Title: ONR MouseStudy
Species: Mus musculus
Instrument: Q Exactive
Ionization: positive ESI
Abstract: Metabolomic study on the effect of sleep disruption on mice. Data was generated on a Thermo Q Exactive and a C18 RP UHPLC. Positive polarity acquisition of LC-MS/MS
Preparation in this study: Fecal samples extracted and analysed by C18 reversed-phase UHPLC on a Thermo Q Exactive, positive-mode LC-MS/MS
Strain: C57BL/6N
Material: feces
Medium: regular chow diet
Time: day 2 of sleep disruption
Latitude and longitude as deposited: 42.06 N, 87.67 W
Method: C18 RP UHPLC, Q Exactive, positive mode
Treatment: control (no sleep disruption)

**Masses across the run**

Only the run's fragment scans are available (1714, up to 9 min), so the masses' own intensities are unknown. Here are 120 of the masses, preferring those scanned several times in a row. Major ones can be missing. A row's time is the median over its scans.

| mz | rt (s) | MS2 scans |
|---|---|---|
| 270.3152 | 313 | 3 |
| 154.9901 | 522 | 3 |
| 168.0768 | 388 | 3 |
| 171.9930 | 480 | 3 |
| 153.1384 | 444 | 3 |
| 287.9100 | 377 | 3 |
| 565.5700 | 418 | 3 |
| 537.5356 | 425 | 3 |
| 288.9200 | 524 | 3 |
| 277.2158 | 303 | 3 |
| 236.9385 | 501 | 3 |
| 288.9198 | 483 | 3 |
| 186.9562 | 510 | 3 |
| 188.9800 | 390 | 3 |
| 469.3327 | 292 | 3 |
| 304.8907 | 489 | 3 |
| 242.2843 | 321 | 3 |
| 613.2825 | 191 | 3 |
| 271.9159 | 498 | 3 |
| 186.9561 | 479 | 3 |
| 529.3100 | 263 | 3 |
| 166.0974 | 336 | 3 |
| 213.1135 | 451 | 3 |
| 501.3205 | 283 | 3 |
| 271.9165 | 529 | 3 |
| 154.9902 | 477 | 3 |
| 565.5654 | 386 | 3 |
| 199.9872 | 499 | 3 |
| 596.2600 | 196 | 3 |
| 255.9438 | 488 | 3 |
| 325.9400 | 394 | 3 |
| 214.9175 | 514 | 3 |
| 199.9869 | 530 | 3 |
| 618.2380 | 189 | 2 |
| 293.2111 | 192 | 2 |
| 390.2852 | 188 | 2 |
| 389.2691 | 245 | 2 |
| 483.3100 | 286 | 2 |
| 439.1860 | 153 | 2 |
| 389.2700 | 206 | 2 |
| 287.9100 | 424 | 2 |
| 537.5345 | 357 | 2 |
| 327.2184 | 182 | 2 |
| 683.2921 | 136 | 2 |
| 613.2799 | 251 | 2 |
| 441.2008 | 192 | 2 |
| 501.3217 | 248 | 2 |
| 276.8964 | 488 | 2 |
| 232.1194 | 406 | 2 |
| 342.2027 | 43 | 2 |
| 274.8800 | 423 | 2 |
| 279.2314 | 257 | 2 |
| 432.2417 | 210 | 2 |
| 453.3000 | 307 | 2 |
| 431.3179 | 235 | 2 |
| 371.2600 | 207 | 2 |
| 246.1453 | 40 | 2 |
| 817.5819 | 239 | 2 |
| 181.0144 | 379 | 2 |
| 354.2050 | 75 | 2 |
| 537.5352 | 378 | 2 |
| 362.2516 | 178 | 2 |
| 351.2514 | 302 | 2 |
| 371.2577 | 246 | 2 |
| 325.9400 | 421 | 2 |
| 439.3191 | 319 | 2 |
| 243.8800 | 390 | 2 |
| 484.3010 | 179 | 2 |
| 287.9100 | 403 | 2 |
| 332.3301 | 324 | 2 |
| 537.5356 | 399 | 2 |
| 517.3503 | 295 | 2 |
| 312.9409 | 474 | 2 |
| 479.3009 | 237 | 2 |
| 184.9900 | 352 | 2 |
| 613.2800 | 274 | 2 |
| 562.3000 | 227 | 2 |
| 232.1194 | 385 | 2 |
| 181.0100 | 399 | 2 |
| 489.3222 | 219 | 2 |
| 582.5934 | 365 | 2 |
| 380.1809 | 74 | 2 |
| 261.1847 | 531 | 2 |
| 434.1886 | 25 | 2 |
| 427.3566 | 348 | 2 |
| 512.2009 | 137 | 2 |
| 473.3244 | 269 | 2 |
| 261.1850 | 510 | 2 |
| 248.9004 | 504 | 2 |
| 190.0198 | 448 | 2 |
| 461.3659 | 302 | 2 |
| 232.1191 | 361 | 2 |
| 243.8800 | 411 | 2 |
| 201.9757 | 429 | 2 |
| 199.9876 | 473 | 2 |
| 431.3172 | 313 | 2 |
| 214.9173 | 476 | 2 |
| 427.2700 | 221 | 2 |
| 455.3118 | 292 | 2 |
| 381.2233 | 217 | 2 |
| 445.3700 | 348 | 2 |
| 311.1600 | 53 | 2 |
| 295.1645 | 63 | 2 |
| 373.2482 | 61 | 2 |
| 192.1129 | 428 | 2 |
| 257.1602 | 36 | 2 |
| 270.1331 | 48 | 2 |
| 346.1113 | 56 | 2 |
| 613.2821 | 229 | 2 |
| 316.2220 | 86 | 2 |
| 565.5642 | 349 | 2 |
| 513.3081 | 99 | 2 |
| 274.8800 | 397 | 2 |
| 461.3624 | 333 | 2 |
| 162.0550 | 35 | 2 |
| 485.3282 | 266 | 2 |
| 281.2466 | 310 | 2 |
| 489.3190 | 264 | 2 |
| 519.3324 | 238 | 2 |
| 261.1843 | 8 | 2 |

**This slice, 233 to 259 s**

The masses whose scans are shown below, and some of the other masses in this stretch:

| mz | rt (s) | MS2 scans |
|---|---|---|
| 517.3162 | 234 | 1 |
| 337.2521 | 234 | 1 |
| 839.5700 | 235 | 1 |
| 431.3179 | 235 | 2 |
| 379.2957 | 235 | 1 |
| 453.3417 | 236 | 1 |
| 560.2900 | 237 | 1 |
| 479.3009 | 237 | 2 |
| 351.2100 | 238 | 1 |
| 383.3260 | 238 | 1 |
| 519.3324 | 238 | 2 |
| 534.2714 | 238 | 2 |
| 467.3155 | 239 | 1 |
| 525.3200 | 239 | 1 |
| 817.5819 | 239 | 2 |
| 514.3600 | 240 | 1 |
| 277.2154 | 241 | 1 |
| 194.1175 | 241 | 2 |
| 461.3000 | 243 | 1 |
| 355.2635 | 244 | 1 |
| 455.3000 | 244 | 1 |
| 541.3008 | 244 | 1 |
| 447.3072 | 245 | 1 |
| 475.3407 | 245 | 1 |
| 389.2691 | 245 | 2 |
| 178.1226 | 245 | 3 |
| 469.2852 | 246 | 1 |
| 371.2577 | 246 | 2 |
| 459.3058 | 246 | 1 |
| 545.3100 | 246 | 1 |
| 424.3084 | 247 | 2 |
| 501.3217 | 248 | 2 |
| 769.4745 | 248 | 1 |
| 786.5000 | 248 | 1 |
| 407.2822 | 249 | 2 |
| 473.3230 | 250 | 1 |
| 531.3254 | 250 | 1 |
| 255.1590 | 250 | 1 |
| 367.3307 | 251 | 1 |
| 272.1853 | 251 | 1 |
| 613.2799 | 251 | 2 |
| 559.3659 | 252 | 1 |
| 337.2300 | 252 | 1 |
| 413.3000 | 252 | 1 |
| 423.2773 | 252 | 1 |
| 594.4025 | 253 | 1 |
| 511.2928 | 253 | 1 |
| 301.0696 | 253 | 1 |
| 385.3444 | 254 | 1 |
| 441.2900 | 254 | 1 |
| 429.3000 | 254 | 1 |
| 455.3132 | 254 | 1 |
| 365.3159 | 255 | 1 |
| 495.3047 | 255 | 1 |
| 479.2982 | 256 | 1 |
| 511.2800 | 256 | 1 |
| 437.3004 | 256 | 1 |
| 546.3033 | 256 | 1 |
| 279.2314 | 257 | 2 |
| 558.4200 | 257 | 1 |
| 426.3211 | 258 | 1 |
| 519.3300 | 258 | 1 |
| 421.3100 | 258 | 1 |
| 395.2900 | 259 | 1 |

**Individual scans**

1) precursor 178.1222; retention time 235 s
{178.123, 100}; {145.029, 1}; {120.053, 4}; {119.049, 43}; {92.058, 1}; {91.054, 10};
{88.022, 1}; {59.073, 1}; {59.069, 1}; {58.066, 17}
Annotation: Ion formula C11H16NO+; adduct and structure open. Confidence 1.00.
Peak assignments:
m/z 58.066 C3H8N+
m/z 91.054 C7H7+ (C4H9NO lost)
m/z 119.049 C8H7O+ (C3H9N lost)
m/z 178.123 precursor
Ranked candidates for C11H16NO [M]+:
(3-formylphenyl)methyl-trimethylazanium, C[N+](C)(C)Cc1cccc(C=O)c1: 34%
(2-formylphenyl)methyl-trimethylazanium, C[N+](C)(C)Cc1ccccc1C=O: 27%
trimethyl(phenacyl)azanium, C[N+](C)(C)CC(=O)c1ccccc1: 16%
(4-formylphenyl)methyl-trimethylazanium, C[N+](C)(C)Cc1ccc(C=O)cc1: 4%
something else: 19%

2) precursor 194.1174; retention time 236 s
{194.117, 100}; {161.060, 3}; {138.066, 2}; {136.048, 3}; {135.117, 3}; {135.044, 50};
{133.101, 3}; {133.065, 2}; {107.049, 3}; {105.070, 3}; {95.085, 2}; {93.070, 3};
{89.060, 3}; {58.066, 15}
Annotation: Ion formula C11H16NO2+; adduct and structure open. Confidence 1.00.
Peak assignments:
m/z 58.066 C3H8N+
m/z 93.070 C7H9+
m/z 95.085 C7H11+ (C4H5NO2 lost)
m/z 105.070 C8H9+ (C3H7NO2 lost)
m/z 107.049 C7H7O+ (C4H9NO lost)
m/z 133.065 C9H9O+ (C2H7NO lost)
m/z 133.101 C10H13+ (CH3NO2 lost)
m/z 135.044 C8H7O2+ (C3H9N lost)
m/z 135.117 C10H15+ (CHNO2 lost)
m/z 194.117 precursor
Ranked candidates for C11H16NO2 [M]+:
(4-carboxyphenyl)methyl-trimethylazanium, C[N+](C)(C)Cc1ccc(C(=O)O)cc1: 15%
something else: 85%

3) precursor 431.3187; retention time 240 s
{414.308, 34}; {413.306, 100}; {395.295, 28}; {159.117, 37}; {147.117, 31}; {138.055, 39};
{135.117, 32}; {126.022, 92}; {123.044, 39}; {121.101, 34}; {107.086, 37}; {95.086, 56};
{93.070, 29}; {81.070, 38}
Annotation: By mass alone: 159.117 C12H15+, 147.117 C11H15+, 135.117 C10H15+, 121.101 C9H13+, 107.086 C8H11+, 95.086 C7H11+, 93.070 C7H9+, 81.070 C6H9+. No confident formula. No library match.

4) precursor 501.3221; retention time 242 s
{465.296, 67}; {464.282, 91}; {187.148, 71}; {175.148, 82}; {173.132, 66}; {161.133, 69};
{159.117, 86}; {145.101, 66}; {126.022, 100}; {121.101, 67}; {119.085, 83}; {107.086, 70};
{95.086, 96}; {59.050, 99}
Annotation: Ion formula C30H45O6+; adduct and structure open. A better scan would help confirm this. Confidence 0.93.
Peak assignments:
m/z 59.050 C3H7O+
m/z 95.086 C7H11+
m/z 107.086 C8H11+
m/z 119.085 C9H11+
m/z 121.101 C9H13+
m/z 145.101 C11H13+
m/z 159.117 C12H15+
m/z 161.133 C12H17+
m/z 173.132 C13H17+
m/z 175.148 C13H19+
m/z 187.148 C14H19+

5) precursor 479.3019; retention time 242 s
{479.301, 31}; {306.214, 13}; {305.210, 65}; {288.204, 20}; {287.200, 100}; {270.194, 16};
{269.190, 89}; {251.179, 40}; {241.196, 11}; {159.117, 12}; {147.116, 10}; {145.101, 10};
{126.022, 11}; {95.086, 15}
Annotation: Ion C27H43O7+, likely [M+H]+ of C27H42O7; structure open. Confidence 0.99.
Peak assignments:
m/z 95.086 C7H11+
m/z 145.101 C11H13+
m/z 147.116 C11H15+
m/z 159.117 C12H15+
m/z 241.196 C18H25+
m/z 251.179 C19H23+
m/z 269.190 C19H25O+
m/z 287.200 C19H27O2+
m/z 305.210 C19H29O3+
m/z 479.301 precursor

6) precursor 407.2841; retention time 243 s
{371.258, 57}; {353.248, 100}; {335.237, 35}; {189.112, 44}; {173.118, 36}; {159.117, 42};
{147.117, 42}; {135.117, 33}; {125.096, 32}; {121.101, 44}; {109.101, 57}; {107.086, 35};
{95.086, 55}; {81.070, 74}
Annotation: By mass alone: 159.117 C12H15+, 147.117 C11H15+, 135.117 C10H15+, 121.101 C9H13+, 109.101 C8H13+, 107.086 C8H11+, 95.086 C7H11+, 81.070 C6H9+. No confident formula. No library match.

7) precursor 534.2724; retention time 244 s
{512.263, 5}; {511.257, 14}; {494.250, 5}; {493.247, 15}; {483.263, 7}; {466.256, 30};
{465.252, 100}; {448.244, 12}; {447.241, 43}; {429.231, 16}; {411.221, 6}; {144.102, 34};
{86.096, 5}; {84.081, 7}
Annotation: By mass alone: 86.096 C5H12N+, 84.081 C5H10N+. Formula candidates: C25H44NO9S+, score 0.25. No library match.

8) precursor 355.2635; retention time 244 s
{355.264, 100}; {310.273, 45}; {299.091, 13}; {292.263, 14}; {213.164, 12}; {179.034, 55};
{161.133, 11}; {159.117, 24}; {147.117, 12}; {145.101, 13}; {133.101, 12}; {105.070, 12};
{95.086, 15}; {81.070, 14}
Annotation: Ion formula C24H35O2+; adduct and structure open. Confidence 0.94.
Peak assignments:
m/z 81.070 C6H9+
m/z 95.086 C7H11+
m/z 105.070 C8H9+
m/z 133.101 C10H13+
m/z 145.101 C11H13+
m/z 147.117 C11H15+
m/z 159.117 C12H15+
m/z 161.133 C12H17+
m/z 213.164 C16H21+
m/z 355.264 precursor

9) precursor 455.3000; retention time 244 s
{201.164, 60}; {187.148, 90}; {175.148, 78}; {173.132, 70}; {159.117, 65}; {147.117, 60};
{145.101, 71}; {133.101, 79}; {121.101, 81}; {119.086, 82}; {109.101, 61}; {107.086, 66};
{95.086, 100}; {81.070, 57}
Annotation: Formula candidates: C25H43O7+, score 0.55. Under C25H43O7+: fragment formulas: 201.164 C15H21+, 187.148 C14H19+, 175.148 C13H19+, 173.132 C13H17+, 159.117 C12H15+, 147.117 C11H15+, 145.101 C11H13+, 133.101 C10H13+, 121.101 C9H13+, 119.086 C9H11+, 109.101 C8H13+, 107.086 C8H11+, 95.086 C7H11+, 81.070 C6H9+. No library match.

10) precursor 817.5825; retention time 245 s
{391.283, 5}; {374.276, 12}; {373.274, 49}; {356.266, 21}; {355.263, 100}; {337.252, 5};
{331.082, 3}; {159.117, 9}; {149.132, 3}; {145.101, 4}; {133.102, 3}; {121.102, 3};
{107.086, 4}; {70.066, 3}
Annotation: Ion formula C48H81O10+; adduct and structure open. Confidence 1.00.
Peak assignments:
m/z 145.101 C11H13+
m/z 159.117 C12H15+
m/z 337.252 C24H33O+
m/z 355.263 C24H35O2+
m/z 373.274 C24H37O3+
m/z 391.283 C24H39O4+

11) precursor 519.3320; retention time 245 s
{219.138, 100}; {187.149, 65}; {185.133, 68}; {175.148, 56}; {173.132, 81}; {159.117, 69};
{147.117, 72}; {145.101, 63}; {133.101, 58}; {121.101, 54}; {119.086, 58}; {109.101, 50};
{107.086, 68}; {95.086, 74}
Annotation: Ion C30H47O7+; neutral C30H46O7, RDBE 8; structure open.
Peak assignments:
m/z 95.086 C7H11+
m/z 107.086 C8H11+
m/z 109.101 C8H13+
m/z 119.086 C9H11+
m/z 121.101 C9H13+
m/z 133.101 C10H13+
m/z 145.101 C11H13+
m/z 147.117 C11H15+
m/z 159.117 C12H15+
m/z 173.132 C13H17+
m/z 175.148 C13H19+
m/z 185.133 C14H17+
m/z 187.149 C14H19+
m/z 219.138 C14H19O2+

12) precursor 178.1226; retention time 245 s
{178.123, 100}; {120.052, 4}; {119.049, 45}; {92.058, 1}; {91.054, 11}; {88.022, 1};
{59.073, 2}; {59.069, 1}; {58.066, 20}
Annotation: Ion formula C11H16NO+; adduct and structure open. Confidence 1.00.
Peak assignments:
m/z 58.066 C3H8N+
m/z 91.054 C7H7+ (C4H9NO lost)
m/z 119.049 C8H7O+ (C3H9N lost)
m/z 178.123 precursor
Ranked candidates for C11H16NO [M]+:
(3-formylphenyl)methyl-trimethylazanium, C[N+](C)(C)Cc1cccc(C=O)c1: 34%
(2-formylphenyl)methyl-trimethylazanium, C[N+](C)(C)Cc1ccccc1C=O: 27%
trimethyl(phenacyl)azanium, C[N+](C)(C)CC(=O)c1ccccc1: 16%
(4-formylphenyl)methyl-trimethylazanium, C[N+](C)(C)Cc1ccc(C=O)cc1: 4%
something else: 19%

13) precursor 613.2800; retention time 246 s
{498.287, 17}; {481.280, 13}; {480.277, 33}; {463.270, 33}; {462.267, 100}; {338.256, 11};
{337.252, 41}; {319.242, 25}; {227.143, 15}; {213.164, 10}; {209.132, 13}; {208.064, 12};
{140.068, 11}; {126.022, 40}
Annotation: [M+NH4]+ of C26H45NO10S2; a weak lead is 3-Sulfocholyltaurine, CC(CCC(=O)NCCS(=O)(=O)O)C1CCC2C3C(O)CC4CC(OS(=O)(=O)O)CCC4(C)C3CC(O)C12C or something close to it. Confidence 0.52. Class: Steroids and steroid derivatives.
Peak assignments:
m/z 126.022 C2H8NO3S+
m/z 208.064 C7H14NO4S+
m/z 213.164 C16H21+
m/z 227.143 C16H19O+
m/z 462.267 C22H40NO9+
Ranked candidates for C26H45NO10S2 [M+NH4]+:
3-Sulfocholyltaurine, CC(CCC(=O)NCCS(=O)(=O)O)C1CCC2C3C(O)CC4CC(OS(=O)(=O)O)CCC4(C)C3CC(O)C12C: 28%
CC(CCC(=O)NCCS(=O)(=O)O)C1CCC2C3C(OS(=O)(=O)O)CC4CC(O)CCC4(C)C3CC(O)C12C: 14%
CC(CCC(=O)NCCS(=O)(=O)O)C1CCC2C3C(O)CC4CC(O)CCC4(C)C3CC(OS(=O)(=O)O)C12C (in silico): 3%
something else: 55%

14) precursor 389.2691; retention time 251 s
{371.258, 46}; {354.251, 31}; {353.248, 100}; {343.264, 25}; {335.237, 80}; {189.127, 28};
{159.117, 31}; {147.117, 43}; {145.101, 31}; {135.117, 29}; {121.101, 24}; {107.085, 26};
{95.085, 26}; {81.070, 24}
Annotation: Ion formula C24H37O4+; adduct and structure open. Confidence 1.00.
Peak assignments:
m/z 81.070 C6H9+
m/z 95.085 C7H11+
m/z 107.085 C8H11+
m/z 121.101 C9H13+
m/z 135.117 C10H15+
m/z 145.101 C11H13+
m/z 147.117 C11H15+
m/z 159.117 C12H15+
m/z 189.127 C13H17O+
m/z 335.237 C24H31O+ (3 H2O lost)
m/z 343.264 C23H35O2+ (CH2O2 lost)
m/z 353.248 C24H33O2+ (2 H2O lost)
m/z 371.258 C24H35O3+ (H2O lost)

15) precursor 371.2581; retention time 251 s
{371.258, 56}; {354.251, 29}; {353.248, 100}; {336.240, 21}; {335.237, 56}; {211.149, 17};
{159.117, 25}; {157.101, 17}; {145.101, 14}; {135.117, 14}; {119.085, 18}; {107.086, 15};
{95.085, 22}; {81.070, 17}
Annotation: Ion formula C24H35O3+; adduct and structure open. Confidence 1.00. Class: Steroids and steroid derivatives.
Peak assignments:
m/z 81.070 C6H9+
m/z 95.085 C7H11+
m/z 107.086 C8H11+
m/z 119.085 C9H11+
m/z 135.117 C10H15+
m/z 145.101 C11H13+
m/z 157.101 C12H13+
m/z 159.117 C12H15+
m/z 211.149 C16H19+
m/z 335.237 C24H31O+ (2 H2O lost)
m/z 353.248 C24H33O2+ (H2O lost)
m/z 371.258 precursor

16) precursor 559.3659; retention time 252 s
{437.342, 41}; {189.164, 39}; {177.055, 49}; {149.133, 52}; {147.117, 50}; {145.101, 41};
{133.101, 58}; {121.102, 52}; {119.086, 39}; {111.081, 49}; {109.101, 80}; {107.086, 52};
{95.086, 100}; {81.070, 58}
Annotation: By mass alone: 149.133 C11H17+, 147.117 C11H15+, 145.101 C11H13+, 133.101 C10H13+, 121.102 C9H13+, 119.086 C9H11+, 109.101 C8H13+, 107.086 C8H11+, 95.086 C7H11+, 81.070 C6H9+. No confident formula. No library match.

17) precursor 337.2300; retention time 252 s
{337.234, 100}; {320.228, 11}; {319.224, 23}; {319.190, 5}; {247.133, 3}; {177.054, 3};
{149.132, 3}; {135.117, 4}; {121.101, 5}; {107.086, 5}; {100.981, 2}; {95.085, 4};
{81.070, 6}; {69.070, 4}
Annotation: By mass alone: 149.132 C11H17+, 135.117 C10H15+, 121.101 C9H13+, 107.086 C8H11+, 95.085 C7H11+, 81.070 C6H9+, 69.070 C5H9+. No confident formula. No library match.

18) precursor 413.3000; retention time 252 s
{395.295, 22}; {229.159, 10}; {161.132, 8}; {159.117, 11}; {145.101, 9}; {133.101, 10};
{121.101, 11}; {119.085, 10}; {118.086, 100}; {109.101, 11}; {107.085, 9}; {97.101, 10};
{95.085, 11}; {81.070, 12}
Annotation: By mass alone: 161.132 C12H17+, 159.117 C12H15+, 145.101 C11H13+, 133.101 C10H13+, 121.101 C9H13+, 119.085 C9H11+, 118.086 C5H12NO2+, 109.101 C8H13+, 107.085 C8H11+, 97.101 C7H13+, 95.085 C7H11+, 81.070 C6H9+. Formula candidates: C22H41N2O5+, score 0.38. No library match. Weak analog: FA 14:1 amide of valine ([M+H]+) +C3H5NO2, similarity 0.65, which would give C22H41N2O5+.

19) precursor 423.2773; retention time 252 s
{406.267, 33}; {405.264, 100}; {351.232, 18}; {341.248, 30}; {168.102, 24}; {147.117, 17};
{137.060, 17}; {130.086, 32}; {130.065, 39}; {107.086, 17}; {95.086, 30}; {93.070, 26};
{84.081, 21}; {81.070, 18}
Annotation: By mass alone: 147.117 C11H15+, 130.065 C9H8N+, 107.086 C8H11+, 95.086 C7H11+, 93.070 C7H9+, 84.081 C5H10N+, 81.070 C6H9+. Often a marker: 130.065 (indole methylene), 84.081 (lysine or pipecolate immonium); isomers are possible. No confident formula. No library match.

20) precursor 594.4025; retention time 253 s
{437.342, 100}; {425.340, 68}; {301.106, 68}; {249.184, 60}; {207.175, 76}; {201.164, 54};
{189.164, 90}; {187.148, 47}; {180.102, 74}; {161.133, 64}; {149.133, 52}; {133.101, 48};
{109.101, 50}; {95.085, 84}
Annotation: Ion formula probably C33H56NO8+. A better scan would help confirm this. Confidence 0.88.
Peak assignments:
m/z 95.085 C7H11+
m/z 109.101 C8H13+
m/z 133.101 C10H13+
m/z 149.133 C11H17+
m/z 161.133 C12H17+
m/z 180.102 C10H14NO2+
m/z 187.148 C14H19+
m/z 189.164 C14H21+
m/z 201.164 C15H21+
m/z 207.175 C14H23O+
m/z 249.184 C16H25O2+
m/z 301.106 C17H17O5+
m/z 425.340 C29H45O2+
m/z 437.342 C30H45O2+

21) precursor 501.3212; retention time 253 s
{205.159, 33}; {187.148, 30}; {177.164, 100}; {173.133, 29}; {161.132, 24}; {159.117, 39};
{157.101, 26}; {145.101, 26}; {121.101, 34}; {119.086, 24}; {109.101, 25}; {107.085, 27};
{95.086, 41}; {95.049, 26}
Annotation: Ion formula C30H45O6+; adduct and structure open. Confidence 1.00.
Peak assignments:
m/z 95.049 C6H7O+
m/z 95.086 C7H11+
m/z 107.085 C8H11+
m/z 109.101 C8H13+
m/z 119.086 C9H11+
m/z 121.101 C9H13+
m/z 145.101 C11H13+
m/z 157.101 C12H13+
m/z 159.117 C12H15+
m/z 161.132 C12H17+
m/z 173.133 C13H17+
m/z 177.164 C13H21+
m/z 187.148 C14H19+
m/z 205.159 C14H21O+

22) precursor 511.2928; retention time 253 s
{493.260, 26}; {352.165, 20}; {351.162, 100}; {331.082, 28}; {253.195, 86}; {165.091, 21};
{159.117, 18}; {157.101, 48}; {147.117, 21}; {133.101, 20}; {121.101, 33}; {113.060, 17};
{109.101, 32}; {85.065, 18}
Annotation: By mass alone: 159.117 C12H15+, 157.101 C12H13+, 147.117 C11H15+, 133.101 C10H13+, 121.101 C9H13+, 109.101 C8H13+. No confident formula. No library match.

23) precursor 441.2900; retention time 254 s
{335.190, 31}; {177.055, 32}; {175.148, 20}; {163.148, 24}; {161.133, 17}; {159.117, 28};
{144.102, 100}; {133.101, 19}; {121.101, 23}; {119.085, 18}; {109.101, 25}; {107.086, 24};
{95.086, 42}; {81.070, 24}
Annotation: By mass alone: 163.148 C12H19+, 161.133 C12H17+, 159.117 C12H15+, 133.101 C10H13+, 121.101 C9H13+, 119.085 C9H11+, 109.101 C8H13+, 107.086 C8H11+, 95.086 C7H11+, 81.070 C6H9+. No confident formula. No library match.

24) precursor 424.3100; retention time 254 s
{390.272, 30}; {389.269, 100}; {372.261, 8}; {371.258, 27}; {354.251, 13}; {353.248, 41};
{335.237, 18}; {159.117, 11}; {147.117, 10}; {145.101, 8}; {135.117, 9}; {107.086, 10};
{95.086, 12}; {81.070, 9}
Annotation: By mass alone: 159.117 C12H15+, 147.117 C11H15+, 145.101 C11H13+, 135.117 C10H15+, 107.086 C8H11+, 95.086 C7H11+, 81.070 C6H9+. No confident formula. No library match.

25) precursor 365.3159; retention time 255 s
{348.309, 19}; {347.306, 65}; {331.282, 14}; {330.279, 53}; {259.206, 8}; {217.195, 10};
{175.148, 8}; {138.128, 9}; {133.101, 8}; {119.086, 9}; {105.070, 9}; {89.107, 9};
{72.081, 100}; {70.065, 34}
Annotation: A weak lead: FA 18:3;O amide of putrescine, C22H40N2O2, [M+H]+. Confidence 0.81.
Peak assignments:
m/z 70.065 C4H8N+
m/z 72.081 C4H10N+
m/z 89.107 C4H13N2+
m/z 105.070 C8H9+
m/z 119.086 C9H11+
m/z 133.101 C10H13+
m/z 138.128 C9H16N+
m/z 175.148 C13H19+
m/z 217.195 C16H25+
m/z 330.279 C22H36NO+ (H2O + NH3 lost)
m/z 347.306 C22H39N2O+ (H2O lost)

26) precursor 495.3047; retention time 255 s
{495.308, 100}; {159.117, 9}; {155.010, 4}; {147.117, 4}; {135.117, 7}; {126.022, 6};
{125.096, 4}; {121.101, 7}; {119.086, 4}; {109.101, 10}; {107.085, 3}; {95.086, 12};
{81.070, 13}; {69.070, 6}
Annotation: By mass alone: 159.117 C12H15+, 147.117 C11H15+, 135.117 C10H15+, 121.101 C9H13+, 119.086 C9H11+, 109.101 C8H13+, 107.085 C8H11+, 95.086 C7H11+, 81.070 C6H9+, 69.070 C5H9+. Formula candidates: C26H43N2O7+, score 0.13. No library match.

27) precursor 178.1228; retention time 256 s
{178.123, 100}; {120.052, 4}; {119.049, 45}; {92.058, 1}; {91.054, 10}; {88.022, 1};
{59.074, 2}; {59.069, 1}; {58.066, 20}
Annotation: Ion formula C11H16NO+; adduct and structure open. Confidence 1.00.
Peak assignments:
m/z 58.066 C3H8N+
m/z 91.054 C7H7+ (C4H9NO lost)
m/z 119.049 C8H7O+ (C3H9N lost)
m/z 178.123 precursor
Ranked candidates for C11H16NO [M]+:
(3-formylphenyl)methyl-trimethylazanium, C[N+](C)(C)Cc1cccc(C=O)c1: 34%
(2-formylphenyl)methyl-trimethylazanium, C[N+](C)(C)Cc1ccccc1C=O: 27%
trimethyl(phenacyl)azanium, C[N+](C)(C)CC(=O)c1ccccc1: 16%
(4-formylphenyl)methyl-trimethylazanium, C[N+](C)(C)Cc1ccc(C=O)cc1: 4%
something else: 19%

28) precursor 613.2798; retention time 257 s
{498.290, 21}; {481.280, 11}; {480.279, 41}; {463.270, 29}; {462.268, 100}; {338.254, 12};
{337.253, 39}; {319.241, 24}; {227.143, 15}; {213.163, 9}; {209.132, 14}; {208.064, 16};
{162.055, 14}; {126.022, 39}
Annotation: [M+NH4]+ of C26H45NO10S2; a weak lead is 3-Sulfocholyltaurine, CC(CCC(=O)NCCS(=O)(=O)O)C1CCC2C3C(O)CC4CC(OS(=O)(=O)O)CCC4(C)C3CC(O)C12C or something close to it. Confidence 0.52.
Peak assignments:
m/z 126.022 C2H8NO3S+
m/z 162.055 C9H8NO2+
m/z 208.064 C7H14NO4S+
m/z 213.163 C16H21+
m/z 227.143 C16H19O+
m/z 498.290 C23H48NO6S2+
Ranked candidates for C26H45NO10S2 [M+NH4]+:
3-Sulfocholyltaurine, CC(CCC(=O)NCCS(=O)(=O)O)C1CCC2C3C(O)CC4CC(OS(=O)(=O)O)CCC4(C)C3CC(O)C12C: 28%
CC(CCC(=O)NCCS(=O)(=O)O)C1CCC2C3C(OS(=O)(=O)O)CC4CC(O)CCC4(C)C3CC(O)C12C: 14%
CC(CCC(=O)NCCS(=O)(=O)O)C1CCC2C3C(O)CC4CC(O)CCC4(C)C3CC(OS(=O)(=O)O)C12C (in silico): 3%
something else: 55%

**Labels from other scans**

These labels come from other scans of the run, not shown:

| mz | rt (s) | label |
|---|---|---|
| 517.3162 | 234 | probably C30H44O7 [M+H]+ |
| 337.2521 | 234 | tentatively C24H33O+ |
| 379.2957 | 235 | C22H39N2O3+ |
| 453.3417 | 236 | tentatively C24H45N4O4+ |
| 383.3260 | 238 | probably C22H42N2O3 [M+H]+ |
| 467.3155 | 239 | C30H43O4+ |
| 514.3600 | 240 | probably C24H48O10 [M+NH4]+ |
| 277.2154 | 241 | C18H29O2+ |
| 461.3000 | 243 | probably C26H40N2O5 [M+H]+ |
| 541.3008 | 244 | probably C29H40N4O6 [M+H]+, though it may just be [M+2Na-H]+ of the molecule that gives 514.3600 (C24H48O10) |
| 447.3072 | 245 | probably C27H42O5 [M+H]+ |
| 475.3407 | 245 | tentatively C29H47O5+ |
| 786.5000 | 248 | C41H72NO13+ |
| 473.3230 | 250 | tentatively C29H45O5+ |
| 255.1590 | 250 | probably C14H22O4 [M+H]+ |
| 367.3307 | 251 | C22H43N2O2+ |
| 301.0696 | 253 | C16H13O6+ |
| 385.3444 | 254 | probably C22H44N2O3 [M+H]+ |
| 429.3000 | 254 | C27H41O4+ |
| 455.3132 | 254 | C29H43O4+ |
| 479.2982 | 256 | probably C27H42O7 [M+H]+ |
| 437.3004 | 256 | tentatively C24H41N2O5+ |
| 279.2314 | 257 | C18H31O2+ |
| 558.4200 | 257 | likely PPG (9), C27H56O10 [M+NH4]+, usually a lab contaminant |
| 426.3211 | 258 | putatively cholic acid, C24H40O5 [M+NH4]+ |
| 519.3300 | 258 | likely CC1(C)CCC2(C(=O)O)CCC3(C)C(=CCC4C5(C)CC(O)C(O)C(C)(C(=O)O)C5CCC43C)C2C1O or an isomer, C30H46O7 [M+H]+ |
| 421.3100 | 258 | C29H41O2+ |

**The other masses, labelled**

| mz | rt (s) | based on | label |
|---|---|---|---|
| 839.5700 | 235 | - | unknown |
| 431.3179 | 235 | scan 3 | unknown |
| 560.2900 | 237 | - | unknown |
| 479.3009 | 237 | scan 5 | probably C27H42O7 [M+H]+ |
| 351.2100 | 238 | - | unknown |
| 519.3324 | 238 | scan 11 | C30H47O7+ |
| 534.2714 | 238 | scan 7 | unknown |
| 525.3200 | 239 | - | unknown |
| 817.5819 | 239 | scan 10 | C48H81O10+ |
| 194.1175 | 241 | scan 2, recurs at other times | C11H16NO2+ (perhaps background, or a peak's tail) |
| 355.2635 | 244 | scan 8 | C24H35O2+ |
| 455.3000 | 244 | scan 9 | unknown |
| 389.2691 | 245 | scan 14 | C24H37O4+ |
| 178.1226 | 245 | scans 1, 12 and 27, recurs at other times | C11H16NO+ (perhaps background, or a peak's tail) |
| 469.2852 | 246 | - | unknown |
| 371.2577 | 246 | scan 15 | C24H35O3+ |
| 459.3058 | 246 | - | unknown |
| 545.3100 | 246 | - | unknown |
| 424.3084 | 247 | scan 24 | unknown |
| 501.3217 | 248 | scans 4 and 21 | probably C30H45O6+ |
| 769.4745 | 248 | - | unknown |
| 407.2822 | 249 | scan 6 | unknown |
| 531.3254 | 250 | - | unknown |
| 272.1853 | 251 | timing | probably [M+NH4]+ of the molecule that gives 255.1590 (C14H22O4) |
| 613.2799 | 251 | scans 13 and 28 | tentatively 3-Sulfocholyltaurine or an isomer, C26H45NO10S2 [M+NH4]+ |
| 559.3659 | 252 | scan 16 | unknown |
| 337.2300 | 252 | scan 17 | unknown |
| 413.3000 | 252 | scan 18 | unknown |
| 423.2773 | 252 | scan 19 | unknown |
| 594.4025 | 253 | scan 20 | tentatively C33H56NO8+ |
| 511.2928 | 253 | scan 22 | unknown |
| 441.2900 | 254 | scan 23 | unknown |
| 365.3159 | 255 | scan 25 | tentatively FA 18:3;O amide of putrescine, C22H40N2O2 [M+H]+ |
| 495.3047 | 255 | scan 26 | unknown |
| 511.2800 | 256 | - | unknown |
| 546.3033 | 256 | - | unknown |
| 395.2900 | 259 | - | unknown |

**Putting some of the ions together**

- At 250 s, 2 masses probably come from one molecule, C14H22O4: 255.1590 [M+H]+ and 272.1853 [M+NH4]+.